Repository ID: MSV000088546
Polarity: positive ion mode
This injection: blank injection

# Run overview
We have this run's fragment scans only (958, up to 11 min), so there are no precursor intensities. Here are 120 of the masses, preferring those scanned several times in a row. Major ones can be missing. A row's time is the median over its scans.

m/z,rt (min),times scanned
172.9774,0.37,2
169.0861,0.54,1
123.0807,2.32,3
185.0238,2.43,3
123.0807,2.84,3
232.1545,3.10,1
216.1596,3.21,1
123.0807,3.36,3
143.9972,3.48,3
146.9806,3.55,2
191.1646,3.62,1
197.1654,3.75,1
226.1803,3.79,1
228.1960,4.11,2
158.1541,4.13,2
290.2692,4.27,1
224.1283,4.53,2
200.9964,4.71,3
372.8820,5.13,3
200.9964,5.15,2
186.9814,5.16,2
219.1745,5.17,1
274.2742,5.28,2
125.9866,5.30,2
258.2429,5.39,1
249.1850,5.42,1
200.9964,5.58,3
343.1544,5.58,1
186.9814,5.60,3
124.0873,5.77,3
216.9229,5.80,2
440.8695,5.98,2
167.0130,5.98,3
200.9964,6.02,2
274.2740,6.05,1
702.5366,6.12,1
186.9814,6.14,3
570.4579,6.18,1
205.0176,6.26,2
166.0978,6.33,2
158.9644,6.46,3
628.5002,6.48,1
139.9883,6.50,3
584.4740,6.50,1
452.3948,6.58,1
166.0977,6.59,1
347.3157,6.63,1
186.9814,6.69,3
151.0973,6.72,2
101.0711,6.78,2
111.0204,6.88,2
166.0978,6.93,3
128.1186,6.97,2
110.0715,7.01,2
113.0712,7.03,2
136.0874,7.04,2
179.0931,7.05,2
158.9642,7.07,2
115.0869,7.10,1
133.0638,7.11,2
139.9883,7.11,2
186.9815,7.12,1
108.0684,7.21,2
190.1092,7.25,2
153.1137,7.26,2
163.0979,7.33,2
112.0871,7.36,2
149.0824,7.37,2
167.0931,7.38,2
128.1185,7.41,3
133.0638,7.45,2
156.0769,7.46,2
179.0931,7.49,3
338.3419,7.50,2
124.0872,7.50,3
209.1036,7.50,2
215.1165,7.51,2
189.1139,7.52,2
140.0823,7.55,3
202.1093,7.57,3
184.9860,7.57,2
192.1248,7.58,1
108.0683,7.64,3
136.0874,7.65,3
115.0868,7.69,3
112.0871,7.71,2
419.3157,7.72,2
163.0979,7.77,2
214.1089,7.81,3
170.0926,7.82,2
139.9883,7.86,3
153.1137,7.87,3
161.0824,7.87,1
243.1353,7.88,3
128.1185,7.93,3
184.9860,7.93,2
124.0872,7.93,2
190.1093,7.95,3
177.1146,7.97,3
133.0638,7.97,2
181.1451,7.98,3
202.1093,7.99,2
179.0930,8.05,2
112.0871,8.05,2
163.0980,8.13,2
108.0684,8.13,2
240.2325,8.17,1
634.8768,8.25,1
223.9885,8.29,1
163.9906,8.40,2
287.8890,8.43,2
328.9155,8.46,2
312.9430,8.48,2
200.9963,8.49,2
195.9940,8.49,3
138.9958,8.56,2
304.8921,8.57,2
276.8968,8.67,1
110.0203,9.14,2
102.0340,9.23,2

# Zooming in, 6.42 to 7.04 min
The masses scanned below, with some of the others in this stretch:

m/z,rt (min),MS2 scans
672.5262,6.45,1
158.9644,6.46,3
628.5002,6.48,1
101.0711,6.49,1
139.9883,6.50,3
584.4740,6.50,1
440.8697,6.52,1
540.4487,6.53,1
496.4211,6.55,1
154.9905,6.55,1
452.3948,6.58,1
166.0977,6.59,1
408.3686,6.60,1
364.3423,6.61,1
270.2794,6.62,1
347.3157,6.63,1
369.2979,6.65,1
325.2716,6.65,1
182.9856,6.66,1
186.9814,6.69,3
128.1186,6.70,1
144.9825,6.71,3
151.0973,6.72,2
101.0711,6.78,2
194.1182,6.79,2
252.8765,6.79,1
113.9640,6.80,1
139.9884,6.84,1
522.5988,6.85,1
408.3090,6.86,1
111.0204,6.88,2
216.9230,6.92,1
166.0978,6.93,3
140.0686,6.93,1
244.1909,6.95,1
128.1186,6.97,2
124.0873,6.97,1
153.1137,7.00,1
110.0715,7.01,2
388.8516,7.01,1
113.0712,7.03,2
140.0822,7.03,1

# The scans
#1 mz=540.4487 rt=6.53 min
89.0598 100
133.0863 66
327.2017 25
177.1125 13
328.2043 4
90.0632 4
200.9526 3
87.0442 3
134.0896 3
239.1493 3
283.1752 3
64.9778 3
Tentatively CCCCCCCCCCCCCCOCCOCCOCCOCCOCCOCCOCCO or a related isomer (C28H58O8, [M+NH4]+). Estimated probability 0.59. Class: Organooxygen compounds.
Peak assignments:
327.2017: C14H31O8+

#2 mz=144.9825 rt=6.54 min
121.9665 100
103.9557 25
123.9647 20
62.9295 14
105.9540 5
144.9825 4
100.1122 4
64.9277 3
Likely inorganic or metal-containing ion. Estimated probability 0.80.

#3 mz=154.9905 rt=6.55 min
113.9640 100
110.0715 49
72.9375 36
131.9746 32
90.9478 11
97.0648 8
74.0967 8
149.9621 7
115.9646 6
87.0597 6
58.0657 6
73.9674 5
Likely iron adduct ion: FeC4H7N2O+. Estimated probability 0.95.

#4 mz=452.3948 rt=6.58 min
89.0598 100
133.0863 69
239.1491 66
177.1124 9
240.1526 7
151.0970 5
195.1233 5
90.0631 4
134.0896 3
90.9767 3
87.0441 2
Likely CCCCCCCCCCCCCCOCCOCCOCCOCCOCCO or a close isomer (C24H50O6, [M+NH4]+). Estimated probability 0.75. Class: Organooxygen compounds.
Peak assignments:
239.1491: C10H23O6+
195.1233: C8H19O5+
151.0970: C6H15O4+

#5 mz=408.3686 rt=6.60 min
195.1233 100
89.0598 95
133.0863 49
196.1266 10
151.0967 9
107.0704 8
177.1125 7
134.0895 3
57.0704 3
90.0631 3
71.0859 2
Tentatively 2-[2-[2-(2-tetradecoxyethoxy)ethoxy]ethoxy]ethanol, CCCCCCCCCCCCCCOCCOCCOCCOCCO or a related isomer (C22H46O5, [M+NH4]+). Estimated probability 0.64. Class: Organooxygen compounds.
Peak assignments:
195.1233: C8H19O5+
151.0967: C6H15O4+
107.0704: C4H11O3+

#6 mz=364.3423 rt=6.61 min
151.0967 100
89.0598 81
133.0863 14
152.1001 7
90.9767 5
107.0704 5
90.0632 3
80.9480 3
Tentatively 2-[2-(2-tetradecoxyethoxy)ethoxy]ethanol, CCCCCCCCCCCCCCOCCOCCOCCO or a related isomer (C20H42O4, [M+NH4]+). Estimated probability 0.59. Class: Organooxygen compounds.
Peak assignments:
151.0967: C6H15O4+
107.0704: C4H11O3+

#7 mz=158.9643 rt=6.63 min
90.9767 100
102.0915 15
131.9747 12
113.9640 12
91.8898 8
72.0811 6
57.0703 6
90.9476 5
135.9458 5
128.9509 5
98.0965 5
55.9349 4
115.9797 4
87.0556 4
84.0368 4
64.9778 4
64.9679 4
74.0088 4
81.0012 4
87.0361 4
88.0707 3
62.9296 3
Likely salt cluster ion. Estimated probability 0.80.

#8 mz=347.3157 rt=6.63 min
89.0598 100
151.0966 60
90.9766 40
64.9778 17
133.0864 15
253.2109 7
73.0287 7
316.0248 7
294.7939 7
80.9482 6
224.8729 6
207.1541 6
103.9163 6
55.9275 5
Elutes with scan 6, and the two masses fit one molecule, C20H42O4, as [M+NH4]+ there and [M+H]+ here. Likely 2-[2-(2-tetradecoxyethoxy)ethoxy]ethanol, CCCCCCCCCCCCCCOCCOCCOCCO or a close isomer (C20H42O4, [M+H]+). Estimated probability 0.72. Class: Organooxygen compounds.
Peak assignments:
151.0966: C6H15O4+
73.0287: C3H5O2+

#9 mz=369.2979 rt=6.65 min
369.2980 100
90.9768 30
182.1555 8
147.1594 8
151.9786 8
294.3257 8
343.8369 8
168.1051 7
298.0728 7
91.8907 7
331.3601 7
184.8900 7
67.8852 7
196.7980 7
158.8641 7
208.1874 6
Comes out with scan 8, and the two masses fit one molecule, C20H42O4, as [M+H]+ there and [M+Na]+ here. So this ion is probably C20H42NaO4+.

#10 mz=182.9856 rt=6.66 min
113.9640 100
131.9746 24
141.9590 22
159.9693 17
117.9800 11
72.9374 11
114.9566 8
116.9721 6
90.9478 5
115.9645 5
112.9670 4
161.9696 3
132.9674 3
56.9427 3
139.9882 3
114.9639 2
Likely inorganic or metal-containing ion. Estimated probability 0.80.

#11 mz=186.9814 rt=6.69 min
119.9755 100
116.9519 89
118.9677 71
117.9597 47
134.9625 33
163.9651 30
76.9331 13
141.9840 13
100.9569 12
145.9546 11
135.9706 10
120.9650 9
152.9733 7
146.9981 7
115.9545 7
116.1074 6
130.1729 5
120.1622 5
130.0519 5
Likely inorganic or metal-containing ion. Estimated probability 0.80.

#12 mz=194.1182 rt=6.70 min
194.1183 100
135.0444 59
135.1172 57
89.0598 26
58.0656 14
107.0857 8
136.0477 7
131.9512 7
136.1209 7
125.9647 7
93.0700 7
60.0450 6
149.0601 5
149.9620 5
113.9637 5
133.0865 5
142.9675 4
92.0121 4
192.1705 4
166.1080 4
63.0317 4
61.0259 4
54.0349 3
Ion formula probably C11H16NO2+. Estimated probability 0.80.
Peak assignments:
194.1183: C11H16NO2+ precursor
149.0601: C9H9O2+ loss of C2H7N
135.1172: C10H15+ loss of CHNO2
135.0444: C8H7O2+ loss of C3H9N
107.0857: C8H11+ loss of C3H5NO2
93.0700: C7H9+
60.0450: C2H6NO+
58.0656: C3H8N+
54.0349: C3H4N+

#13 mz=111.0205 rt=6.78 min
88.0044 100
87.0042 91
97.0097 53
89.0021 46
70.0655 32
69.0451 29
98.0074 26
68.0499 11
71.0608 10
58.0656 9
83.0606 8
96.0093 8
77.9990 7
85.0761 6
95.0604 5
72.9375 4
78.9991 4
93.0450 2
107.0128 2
No confident formula. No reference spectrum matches.

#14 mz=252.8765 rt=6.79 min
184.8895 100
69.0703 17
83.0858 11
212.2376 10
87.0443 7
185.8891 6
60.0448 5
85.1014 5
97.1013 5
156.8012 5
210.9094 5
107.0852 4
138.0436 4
No confident formula. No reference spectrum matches.

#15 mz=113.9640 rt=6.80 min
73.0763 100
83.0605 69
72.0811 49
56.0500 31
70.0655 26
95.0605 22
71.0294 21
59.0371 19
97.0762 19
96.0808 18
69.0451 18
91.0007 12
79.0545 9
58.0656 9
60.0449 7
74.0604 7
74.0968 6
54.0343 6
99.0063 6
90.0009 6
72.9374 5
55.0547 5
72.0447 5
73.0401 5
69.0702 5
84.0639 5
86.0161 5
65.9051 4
No confident formula. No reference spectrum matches.

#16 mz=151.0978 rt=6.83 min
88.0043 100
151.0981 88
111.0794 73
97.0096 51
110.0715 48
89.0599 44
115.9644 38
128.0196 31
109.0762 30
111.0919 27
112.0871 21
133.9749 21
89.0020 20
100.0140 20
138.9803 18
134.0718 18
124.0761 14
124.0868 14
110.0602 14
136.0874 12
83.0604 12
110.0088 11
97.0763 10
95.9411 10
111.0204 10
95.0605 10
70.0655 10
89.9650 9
Ion formula C7H11N4+; adduct and structure open. A better scan would help confirm this.

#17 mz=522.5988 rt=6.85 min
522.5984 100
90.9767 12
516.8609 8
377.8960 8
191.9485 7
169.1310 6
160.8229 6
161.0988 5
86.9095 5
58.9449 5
Ion formula probably C36H76N+.

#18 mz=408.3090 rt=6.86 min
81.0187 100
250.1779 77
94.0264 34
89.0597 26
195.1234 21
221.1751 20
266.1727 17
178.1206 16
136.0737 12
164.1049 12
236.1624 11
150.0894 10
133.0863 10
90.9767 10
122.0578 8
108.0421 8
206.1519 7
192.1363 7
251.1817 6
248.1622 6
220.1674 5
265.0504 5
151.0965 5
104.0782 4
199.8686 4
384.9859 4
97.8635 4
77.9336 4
By mass alone: 133.0863 C6H13O3+, 89.0597 C4H9O2+. Possible markers: 89.0597 (polyethylene glycol unit). No confident formula. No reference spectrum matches.

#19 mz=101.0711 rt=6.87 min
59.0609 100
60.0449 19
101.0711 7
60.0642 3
Likely formula C4H8N2O ([M+H]+, ion C4H9N2O+). Estimated probability 0.78.
Peak assignments:
101.0711: C4H9N2O+ precursor
60.0449: C2H6NO+ loss of C2H3N
59.0609: C2H7N2+ loss of C2H2O
Candidates for C4H8N2O [M+H]+, with the chance of each:
N-(1-aminoethenyl)acetamide, C=C(N)NC(C)=O 0.19
N-(methyliminomethyl)acetamide, CN=CNC(C)=O 0.07
something else 0.74

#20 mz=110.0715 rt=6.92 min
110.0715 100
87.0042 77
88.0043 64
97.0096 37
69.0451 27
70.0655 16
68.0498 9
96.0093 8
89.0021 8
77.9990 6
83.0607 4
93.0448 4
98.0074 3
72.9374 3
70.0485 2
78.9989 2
Ion formula C5H8N3+; adduct and structure open. A better scan would help confirm this. Some main peaks are unassigned, so the spectrum may be mixed.

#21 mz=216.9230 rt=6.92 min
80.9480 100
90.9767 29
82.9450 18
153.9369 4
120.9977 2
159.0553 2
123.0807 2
Likely salt cluster ion: C2O2ClF3Na3+. Estimated probability 0.97.

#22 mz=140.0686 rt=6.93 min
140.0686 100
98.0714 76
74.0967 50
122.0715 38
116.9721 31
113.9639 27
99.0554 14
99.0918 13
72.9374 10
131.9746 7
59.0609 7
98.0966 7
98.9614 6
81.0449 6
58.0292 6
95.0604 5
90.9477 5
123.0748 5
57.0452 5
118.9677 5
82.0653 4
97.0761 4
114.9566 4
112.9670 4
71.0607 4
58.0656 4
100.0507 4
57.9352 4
By mass alone: 100.0507 C3H6N3O+, 99.0554 C4H7N2O+, 98.0714 C4H8N3+, 95.0604 C5H7N2+, 81.0449 C4H5N2+, 71.0607 C3H7N2+, 59.0609 C2H7N2+, 58.0656 C3H8N+, 58.0292 C2H4NO+. No confident formula. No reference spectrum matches.

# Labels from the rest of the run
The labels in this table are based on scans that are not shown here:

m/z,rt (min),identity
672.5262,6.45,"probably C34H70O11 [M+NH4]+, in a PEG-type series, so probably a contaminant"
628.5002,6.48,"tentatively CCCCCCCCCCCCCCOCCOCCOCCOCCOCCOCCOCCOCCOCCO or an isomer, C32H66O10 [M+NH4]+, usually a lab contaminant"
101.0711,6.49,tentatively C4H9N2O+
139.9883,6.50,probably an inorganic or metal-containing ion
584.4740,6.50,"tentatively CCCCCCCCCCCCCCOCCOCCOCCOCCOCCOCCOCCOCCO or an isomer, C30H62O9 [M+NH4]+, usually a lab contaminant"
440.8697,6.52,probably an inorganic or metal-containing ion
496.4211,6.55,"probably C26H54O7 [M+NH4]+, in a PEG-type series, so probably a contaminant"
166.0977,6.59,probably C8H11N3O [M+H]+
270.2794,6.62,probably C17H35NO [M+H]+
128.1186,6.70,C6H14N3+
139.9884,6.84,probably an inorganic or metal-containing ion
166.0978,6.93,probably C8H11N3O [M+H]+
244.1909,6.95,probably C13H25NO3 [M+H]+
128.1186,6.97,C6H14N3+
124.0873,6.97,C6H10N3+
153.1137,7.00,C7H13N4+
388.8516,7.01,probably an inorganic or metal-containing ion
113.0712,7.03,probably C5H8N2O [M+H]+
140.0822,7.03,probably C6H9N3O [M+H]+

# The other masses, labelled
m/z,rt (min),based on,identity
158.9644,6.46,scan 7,probably a salt cluster ion
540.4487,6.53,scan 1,"tentatively CCCCCCCCCCCCCCOCCOCCOCCOCCOCCOCCOCCO or an isomer, C28H58O8 [M+NH4]+, usually a lab contaminant"
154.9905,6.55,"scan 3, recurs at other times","probably an iron adduct ion (perhaps background, or a peak's tail)"
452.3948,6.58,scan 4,"likely CCCCCCCCCCCCCCOCCOCCOCCOCCOCCO or an isomer, C24H50O6 [M+NH4]+, usually a lab contaminant"
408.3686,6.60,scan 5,"tentatively 2-[2-[2-(2-tetradecoxyethoxy)ethoxy]ethoxy]ethanol or an isomer, C22H46O5 [M+NH4]+, usually a lab contaminant"
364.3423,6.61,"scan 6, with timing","probably [M+NH4]+ of the molecule that gives 347.3157 (likely 2-[2-(2-tetradecoxyethoxy)ethoxy]ethanol or an isomer), usually a lab contaminant"
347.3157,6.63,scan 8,"likely 2-[2-(2-tetradecoxyethoxy)ethoxy]ethanol or an isomer, C20H42O4 [M+H]+, usually a lab contaminant"
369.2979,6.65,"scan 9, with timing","probably [M+Na]+ of the molecule that gives 347.3157 (likely 2-[2-(2-tetradecoxyethoxy)ethoxy]ethanol or an isomer), usually a lab contaminant"
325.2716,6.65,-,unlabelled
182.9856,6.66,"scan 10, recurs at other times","probably an inorganic or metal-containing ion (perhaps background, or a peak's tail)"
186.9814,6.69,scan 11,probably an inorganic or metal-containing ion
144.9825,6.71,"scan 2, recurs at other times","probably an inorganic or metal-containing ion (perhaps background, or a peak's tail)"
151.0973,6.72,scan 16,probably C7H11N4+
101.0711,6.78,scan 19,probably C4H8N2O [M+H]+
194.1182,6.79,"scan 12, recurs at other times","tentatively C11H16NO2+ (perhaps background, or a peak's tail)"
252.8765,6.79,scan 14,unlabelled
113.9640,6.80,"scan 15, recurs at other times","unlabelled (perhaps background, or a peak's tail)"
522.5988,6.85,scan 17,tentatively C36H76N+
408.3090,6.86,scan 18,unlabelled
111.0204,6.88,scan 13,unlabelled
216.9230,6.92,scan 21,probably a salt cluster ion
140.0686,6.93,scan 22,unlabelled
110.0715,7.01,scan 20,probably C5H8N3+ (the spectrum may be mixed)

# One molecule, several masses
- At 6.63 min, 3 masses probably come from one molecule, likely 2-[2-(2-tetradecoxyethoxy)ethoxy]ethanol or an isomer (C20H42O4), usually a lab contaminant: 347.3157 [M+H]+, 369.2979 [M+Na]+ and 364.3423 [M+NH4]+.